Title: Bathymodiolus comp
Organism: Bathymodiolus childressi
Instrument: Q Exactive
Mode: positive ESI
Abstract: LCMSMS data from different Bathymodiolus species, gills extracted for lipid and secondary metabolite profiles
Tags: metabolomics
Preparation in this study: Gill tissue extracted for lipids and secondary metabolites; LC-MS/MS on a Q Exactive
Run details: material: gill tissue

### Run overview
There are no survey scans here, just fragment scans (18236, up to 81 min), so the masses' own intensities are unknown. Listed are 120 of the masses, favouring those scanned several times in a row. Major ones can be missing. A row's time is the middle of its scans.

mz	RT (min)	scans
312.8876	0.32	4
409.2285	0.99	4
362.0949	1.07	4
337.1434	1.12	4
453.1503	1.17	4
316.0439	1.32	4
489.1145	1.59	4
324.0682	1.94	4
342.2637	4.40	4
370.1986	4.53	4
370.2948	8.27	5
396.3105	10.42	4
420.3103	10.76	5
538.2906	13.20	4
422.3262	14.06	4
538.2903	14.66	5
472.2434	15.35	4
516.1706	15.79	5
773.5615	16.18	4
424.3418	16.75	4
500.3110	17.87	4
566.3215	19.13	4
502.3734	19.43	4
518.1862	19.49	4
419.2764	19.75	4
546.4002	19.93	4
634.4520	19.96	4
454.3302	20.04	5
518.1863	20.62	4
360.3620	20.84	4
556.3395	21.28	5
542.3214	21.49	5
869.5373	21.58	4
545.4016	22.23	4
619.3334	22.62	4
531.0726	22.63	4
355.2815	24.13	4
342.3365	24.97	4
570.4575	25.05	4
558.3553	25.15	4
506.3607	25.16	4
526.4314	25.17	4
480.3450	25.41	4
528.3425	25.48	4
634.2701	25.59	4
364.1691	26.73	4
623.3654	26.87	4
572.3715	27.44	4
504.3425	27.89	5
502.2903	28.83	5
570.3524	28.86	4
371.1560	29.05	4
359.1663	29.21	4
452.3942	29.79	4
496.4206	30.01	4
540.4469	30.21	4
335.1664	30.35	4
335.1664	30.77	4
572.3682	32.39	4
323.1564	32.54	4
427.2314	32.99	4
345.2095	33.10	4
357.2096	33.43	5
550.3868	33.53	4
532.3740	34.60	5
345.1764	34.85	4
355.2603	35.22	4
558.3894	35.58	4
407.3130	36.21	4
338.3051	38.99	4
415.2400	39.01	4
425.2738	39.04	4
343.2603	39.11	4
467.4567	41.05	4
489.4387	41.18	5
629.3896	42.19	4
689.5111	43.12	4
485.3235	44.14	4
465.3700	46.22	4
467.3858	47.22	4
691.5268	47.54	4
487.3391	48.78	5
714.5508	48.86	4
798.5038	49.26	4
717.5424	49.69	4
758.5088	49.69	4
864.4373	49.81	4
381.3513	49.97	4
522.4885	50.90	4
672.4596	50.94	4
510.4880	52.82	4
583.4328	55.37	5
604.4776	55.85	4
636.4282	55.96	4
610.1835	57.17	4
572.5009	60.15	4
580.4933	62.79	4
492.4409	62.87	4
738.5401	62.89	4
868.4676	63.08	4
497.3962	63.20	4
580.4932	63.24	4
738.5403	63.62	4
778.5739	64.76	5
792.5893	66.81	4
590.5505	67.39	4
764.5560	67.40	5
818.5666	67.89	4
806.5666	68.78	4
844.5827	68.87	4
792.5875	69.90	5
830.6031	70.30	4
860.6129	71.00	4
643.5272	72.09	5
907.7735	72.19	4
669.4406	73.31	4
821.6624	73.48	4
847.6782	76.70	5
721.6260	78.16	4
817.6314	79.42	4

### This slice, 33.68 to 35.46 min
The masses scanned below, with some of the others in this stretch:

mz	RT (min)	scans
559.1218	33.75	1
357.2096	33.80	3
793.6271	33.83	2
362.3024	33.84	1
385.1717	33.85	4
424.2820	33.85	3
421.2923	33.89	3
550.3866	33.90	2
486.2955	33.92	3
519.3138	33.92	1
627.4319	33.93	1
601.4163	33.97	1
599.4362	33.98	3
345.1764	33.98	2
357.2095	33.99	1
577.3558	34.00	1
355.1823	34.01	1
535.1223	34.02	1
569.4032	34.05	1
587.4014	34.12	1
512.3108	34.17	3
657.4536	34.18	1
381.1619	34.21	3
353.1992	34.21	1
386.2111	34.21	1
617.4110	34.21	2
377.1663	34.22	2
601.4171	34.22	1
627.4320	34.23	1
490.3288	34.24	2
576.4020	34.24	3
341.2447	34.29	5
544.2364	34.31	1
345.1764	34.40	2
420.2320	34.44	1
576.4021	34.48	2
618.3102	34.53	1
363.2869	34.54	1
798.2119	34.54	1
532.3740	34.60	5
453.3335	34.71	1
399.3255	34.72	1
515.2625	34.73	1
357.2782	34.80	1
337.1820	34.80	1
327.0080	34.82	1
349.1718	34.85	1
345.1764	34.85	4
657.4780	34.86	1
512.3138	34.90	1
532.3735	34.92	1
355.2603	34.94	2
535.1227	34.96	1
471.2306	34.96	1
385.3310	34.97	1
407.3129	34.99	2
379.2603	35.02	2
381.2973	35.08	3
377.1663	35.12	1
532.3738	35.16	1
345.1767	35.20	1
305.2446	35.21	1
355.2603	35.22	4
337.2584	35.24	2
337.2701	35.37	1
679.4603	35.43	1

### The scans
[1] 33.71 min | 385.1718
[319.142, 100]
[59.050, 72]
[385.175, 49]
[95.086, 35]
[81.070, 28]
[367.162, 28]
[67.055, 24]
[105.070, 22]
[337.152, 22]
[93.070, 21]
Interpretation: Precursor loses H2O to 367.162. Low-mass fragments fit 105.070 C8H9+, 95.086 C7H11+, 93.070 C7H9+, 81.070 C6H9+, 67.055 C5H7+.

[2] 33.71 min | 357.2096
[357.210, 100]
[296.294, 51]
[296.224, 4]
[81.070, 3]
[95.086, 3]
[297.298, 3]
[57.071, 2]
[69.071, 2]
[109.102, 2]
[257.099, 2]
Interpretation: Low-mass fragments fit 95.086 C7H11+, 81.070 C6H9+.

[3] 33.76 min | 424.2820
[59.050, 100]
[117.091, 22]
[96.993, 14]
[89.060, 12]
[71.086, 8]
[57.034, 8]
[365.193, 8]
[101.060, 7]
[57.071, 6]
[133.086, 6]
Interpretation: Low-mass fragments fit 133.086 C6H13O3+, 117.091 C6H13O2+, 101.060 C5H9O2+, 89.060 C4H9O2+, 71.086 C5H11+.

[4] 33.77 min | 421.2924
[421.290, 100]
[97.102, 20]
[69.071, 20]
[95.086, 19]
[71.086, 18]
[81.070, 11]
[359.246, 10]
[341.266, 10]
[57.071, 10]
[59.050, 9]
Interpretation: Low-mass fragments fit 97.102 C7H13+, 95.086 C7H11+, 81.070 C6H9+, 71.086 C5H11+, 69.071 C5H9+.

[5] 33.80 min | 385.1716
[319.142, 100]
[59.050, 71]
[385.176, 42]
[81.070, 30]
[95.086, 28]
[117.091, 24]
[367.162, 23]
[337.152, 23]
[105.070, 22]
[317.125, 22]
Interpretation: Precursor loses H2O to 367.162. Low-mass fragments fit 117.091 C6H13O2+, 105.070 C8H9+, 95.086 C7H11+, 81.070 C6H9+.

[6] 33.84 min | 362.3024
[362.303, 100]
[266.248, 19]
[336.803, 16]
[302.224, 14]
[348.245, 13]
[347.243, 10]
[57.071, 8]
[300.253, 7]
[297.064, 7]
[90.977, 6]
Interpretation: Unassigned.

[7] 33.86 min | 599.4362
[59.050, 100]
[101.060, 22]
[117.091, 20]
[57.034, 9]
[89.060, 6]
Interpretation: Fragment formulas: 117.091 C6H13O2+, 101.060 C5H9O2+, 59.050 C3H7O+, 57.034 C3H5O+. Tentatively CC(O)COC(C)COC(C)COC(C)COC(C)COCC(C)OCC(C)OCC(C)OCC(C)OCC(C)O or a related isomer (C30H62O11, [M+H]+). Class: Organooxygen compounds.

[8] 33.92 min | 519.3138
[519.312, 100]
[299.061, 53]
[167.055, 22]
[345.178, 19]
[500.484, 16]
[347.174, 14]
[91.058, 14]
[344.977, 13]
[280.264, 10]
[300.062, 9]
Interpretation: Reads as siloxane background ion. A better scan would help confirm this.

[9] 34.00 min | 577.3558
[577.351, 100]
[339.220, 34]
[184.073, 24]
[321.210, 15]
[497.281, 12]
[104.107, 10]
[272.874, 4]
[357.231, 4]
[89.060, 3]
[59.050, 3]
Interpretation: Low-mass fragments fit 104.107 C5H14NO+, 89.060 C4H9O2+. Often a marker: 104.107 (choline); isomers are possible.

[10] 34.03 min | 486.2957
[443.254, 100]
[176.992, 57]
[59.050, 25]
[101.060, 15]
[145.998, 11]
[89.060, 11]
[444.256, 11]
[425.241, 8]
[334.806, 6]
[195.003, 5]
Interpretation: Assigned ions: 443.254 C21H41NaO6P+, 176.992 C3H7NaO5P+. Probably LPE O-18:2, C23H46NO6P, as [M+Na]+.

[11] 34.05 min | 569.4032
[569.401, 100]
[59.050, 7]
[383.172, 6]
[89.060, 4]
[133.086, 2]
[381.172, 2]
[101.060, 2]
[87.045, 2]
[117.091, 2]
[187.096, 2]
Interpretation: Low-mass fragments fit 133.086 C6H13O3+, 101.060 C5H9O2+, 89.060 C4H9O2+, 87.045 C4H7O2+, 59.050 C3H7O+. Often a marker: 133.086 (polyethylene glycol unit), 89.060 (polyethylene glycol unit); isomers are possible.

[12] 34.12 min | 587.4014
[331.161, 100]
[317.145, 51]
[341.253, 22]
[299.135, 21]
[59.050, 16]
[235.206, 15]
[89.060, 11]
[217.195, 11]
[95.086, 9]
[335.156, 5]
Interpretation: Low-mass fragments fit 95.086 C7H11+, 89.060 C4H9O2+.

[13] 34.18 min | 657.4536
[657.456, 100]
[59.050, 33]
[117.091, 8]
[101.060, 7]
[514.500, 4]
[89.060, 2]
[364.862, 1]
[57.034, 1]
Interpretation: Low-mass fragments fit 117.091 C6H13O2+, 101.060 C5H9O2+, 89.060 C4H9O2+.

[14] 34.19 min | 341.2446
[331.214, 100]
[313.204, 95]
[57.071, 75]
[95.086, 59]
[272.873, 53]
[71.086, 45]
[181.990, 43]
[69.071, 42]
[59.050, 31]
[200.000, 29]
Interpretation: Low-mass fragments fit 95.086 C7H11+, 71.086 C5H11+, 69.071 C5H9+.

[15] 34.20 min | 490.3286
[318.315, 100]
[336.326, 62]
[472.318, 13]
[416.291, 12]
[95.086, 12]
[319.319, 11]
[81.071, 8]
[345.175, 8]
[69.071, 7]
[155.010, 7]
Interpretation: Fragments: 155.010 C3H8O5P+, 95.086 C7H11+, 81.071 C6H9+, 69.071 C5H9+. Ion formula C25H49NO6P+; adduct and structure open.

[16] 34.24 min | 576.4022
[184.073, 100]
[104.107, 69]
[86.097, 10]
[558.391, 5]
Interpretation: Assigned product ions: 184.073 C5H15NO4P+, 104.107 C5H14NO+, 86.097 C5H12N+. Lipid: LPC 22:2 (C30H58NO7P, [M+H]+). Double-bond position and branching are not determined.

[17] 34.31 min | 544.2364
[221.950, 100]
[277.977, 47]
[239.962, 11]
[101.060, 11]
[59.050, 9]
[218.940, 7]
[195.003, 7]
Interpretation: Low-mass fragments fit 101.060 C5H9O2+, 59.050 C3H7O+.

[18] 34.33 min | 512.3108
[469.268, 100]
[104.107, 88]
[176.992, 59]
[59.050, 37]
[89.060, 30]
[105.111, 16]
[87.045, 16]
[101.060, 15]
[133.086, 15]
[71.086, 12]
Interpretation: Fragments: 176.992 C3H7NaO5P+, 104.107 C5H14NO+, 101.060 C5H9O2+, 87.045 C4H7O2+, 71.086 C5H11+, 59.050 C3H7O+. Ion formula C25H48NNaO6P+; adduct and structure open. Class: Glycerophospholipids.

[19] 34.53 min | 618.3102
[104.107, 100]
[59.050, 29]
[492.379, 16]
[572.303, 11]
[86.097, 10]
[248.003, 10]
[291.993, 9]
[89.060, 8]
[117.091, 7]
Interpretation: Low-mass fragments fit 117.091 C6H13O2+, 104.107 C5H14NO+, 89.060 C4H9O2+, 86.097 C5H12N+. Often a marker: 104.107 (choline); isomers are possible.

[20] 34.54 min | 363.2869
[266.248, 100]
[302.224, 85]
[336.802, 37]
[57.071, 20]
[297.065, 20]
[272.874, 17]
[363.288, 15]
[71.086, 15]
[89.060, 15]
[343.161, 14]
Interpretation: Low-mass fragments fit 89.060 C4H9O2+, 71.086 C5H11+.

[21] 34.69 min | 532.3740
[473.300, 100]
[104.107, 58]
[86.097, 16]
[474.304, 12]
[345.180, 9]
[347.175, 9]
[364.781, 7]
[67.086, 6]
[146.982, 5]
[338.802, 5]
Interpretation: Peaks explained: 473.300 C23H47NaO6P+, 104.107 C5H14NO+. A weak lead: LPC O-18:0, C26H56NO6P, [M+Na]+.

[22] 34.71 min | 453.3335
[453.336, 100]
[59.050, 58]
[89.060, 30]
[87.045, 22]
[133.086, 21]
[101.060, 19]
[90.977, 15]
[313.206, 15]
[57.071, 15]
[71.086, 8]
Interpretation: Low-mass fragments fit 133.086 C6H13O3+, 101.060 C5H9O2+, 89.060 C4H9O2+, 87.045 C4H7O2+, 57.071 C4H9+. Often a marker: 133.086 (polyethylene glycol unit), 89.060 (polyethylene glycol unit); isomers are possible.

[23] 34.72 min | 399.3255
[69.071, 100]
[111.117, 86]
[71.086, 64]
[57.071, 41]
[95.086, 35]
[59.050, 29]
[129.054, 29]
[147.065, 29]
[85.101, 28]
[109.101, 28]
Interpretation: Assigned ions: 111.117 C8H15+, 69.071 C5H9+. Ion formula probably C27H43O2+.

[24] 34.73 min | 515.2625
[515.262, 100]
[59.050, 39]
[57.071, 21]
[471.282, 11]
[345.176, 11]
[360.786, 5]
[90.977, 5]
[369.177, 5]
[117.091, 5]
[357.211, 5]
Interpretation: Low-mass fragments fit 117.091 C6H13O2+.

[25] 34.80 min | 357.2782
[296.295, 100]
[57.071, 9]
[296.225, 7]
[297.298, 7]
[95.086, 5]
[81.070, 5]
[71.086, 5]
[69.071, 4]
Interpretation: Low-mass fragments fit 95.086 C7H11+, 81.070 C6H9+.

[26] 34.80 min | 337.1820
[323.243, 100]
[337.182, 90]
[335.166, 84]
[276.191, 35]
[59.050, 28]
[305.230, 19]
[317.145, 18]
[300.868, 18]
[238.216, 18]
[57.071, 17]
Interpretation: Low-mass fragments fit 57.071 C4H9+.

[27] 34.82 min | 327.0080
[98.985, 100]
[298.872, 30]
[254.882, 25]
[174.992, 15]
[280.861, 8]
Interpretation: Ion formula probably C9H19Cl3O4P+.

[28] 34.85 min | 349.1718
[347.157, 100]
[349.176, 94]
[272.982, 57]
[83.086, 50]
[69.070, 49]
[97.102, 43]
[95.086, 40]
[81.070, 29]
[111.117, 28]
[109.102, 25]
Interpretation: Low-mass fragments fit 97.102 C7H13+, 95.086 C7H11+, 83.086 C6H11+, 81.070 C6H9+, 69.070 C5H9+.

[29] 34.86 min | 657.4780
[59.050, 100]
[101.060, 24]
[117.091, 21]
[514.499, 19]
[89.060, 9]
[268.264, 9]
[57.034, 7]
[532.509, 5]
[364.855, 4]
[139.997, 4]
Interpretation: Assigned ions: 101.060 C5H9O2+, 59.050 C3H7O+. Likely PPG (11), CC(O)COC(C)COC(C)COC(C)COC(C)COC(C)COC(C)COC(C)COC(C)COC(C)COC(C)CO (C33H68O12, [M+H]+). Class: Organooxygen compounds.
Chance of each structure for C33H68O12 [M+H]+: 85% PPG (11), CC(O)COC(C)COC(C)COC(C)COC(C)COC(C)COC(C)COC(C)COC(C)COC(C)COC(C)CO; 15% something else

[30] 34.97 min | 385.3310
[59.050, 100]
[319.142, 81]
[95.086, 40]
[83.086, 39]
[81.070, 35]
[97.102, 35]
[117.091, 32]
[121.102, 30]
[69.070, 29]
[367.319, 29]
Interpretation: Fragment formulas: 95.086 C7H11+, 59.050 C3H7O+. Lipid MG 20:1 (C23H44O4, [M+H]+); chains and positions are not fixed.

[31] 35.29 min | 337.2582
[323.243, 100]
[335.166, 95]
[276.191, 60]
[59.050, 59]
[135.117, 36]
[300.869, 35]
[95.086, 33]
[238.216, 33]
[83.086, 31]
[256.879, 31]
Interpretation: Low-mass fragments fit 135.117 C10H15+, 95.086 C7H11+, 83.086 C6H11+.

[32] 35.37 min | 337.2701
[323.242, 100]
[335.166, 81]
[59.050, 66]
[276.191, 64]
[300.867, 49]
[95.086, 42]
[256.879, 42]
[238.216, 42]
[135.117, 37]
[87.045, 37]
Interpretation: Low-mass fragments fit 135.117 C10H15+, 95.086 C7H11+, 87.045 C4H7O2+, 59.050 C3H7O+.

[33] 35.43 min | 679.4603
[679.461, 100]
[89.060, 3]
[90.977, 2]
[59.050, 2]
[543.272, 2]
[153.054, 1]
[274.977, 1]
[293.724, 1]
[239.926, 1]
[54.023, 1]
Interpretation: Ion formula C33H68NaO12+; adduct and structure open. This ion alone may not settle the call.

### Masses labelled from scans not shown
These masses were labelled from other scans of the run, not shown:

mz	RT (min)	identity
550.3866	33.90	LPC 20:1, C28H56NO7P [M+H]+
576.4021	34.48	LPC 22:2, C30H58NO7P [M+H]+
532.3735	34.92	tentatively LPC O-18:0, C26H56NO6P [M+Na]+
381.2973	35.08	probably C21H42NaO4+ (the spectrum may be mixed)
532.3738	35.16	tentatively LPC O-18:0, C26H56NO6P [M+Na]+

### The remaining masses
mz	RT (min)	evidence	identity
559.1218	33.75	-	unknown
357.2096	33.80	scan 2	unknown
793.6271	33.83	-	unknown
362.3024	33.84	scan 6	unknown
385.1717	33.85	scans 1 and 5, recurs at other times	unknown (perhaps background, or a peak's tail)
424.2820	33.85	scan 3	unknown
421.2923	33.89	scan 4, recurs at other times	unknown (perhaps background, or a peak's tail)
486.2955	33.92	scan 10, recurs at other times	likely LPE O-18:2, C23H46NO6P [M+Na]+ (perhaps background, or a peak's tail)
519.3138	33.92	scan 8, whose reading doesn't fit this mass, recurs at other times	unknown (perhaps background, or a peak's tail)
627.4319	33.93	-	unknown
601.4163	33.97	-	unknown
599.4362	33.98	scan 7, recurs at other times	tentatively CC(O)COC(C)COC(C)COC(C)COC(C)COCC(C)OCC(C)OCC(C)OCC(C)OCC(C)O or an isomer, C30H62O11 [M+H]+, usually a lab contaminant (perhaps background, or a peak's tail)
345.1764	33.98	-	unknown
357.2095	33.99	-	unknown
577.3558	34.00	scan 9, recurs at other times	unknown (perhaps background, or a peak's tail)
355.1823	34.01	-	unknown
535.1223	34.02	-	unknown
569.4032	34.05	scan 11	unknown
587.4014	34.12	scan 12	unknown
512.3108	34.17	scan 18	C25H48NNaO6P+
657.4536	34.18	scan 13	unknown
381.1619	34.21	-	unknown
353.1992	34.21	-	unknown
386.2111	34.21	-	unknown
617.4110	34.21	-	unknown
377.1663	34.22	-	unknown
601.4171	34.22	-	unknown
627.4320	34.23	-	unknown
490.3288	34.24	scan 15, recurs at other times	probably C25H49NO6P+ (perhaps background, or a peak's tail)
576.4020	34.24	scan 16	LPC 22:2, C30H58NO7P [M+H]+
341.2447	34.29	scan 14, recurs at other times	unknown (perhaps background, or a peak's tail)
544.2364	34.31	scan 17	unknown
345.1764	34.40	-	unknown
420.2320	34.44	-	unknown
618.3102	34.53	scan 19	unknown
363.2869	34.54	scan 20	unknown
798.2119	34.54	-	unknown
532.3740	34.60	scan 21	tentatively LPC O-18:0, C26H56NO6P [M+Na]+
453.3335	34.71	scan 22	unknown
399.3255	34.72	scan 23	tentatively C27H43O2+
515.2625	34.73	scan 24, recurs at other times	unknown (perhaps background, or a peak's tail)
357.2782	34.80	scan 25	unknown
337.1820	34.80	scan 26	unknown
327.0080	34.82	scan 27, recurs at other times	tentatively C9H19Cl3O4P+ (perhaps background, or a peak's tail)
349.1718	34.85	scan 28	unknown
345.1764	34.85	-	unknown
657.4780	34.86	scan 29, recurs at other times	likely PPG (11), C33H68O12 [M+H]+, usually a lab contaminant (perhaps background, or a peak's tail)
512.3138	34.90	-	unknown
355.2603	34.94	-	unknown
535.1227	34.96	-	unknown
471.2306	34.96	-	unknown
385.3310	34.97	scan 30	MG 20:1, C23H44O4 [M+H]+
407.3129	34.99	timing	probably [M+Na]+ of the molecule that gives 385.3310 (MG 20:1)
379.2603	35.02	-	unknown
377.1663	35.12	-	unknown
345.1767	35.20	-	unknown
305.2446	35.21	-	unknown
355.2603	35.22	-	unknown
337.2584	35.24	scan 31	unknown
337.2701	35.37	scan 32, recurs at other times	unknown (perhaps background, or a peak's tail)
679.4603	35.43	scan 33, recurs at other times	probably C33H68NaO12+ (perhaps background, or a peak's tail)

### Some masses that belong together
- At 34.97 min, 2 masses probably come from one molecule, MG 20:1 (C23H44O4): 385.3310 [M+H]+ and 407.3129 [M+Na]+.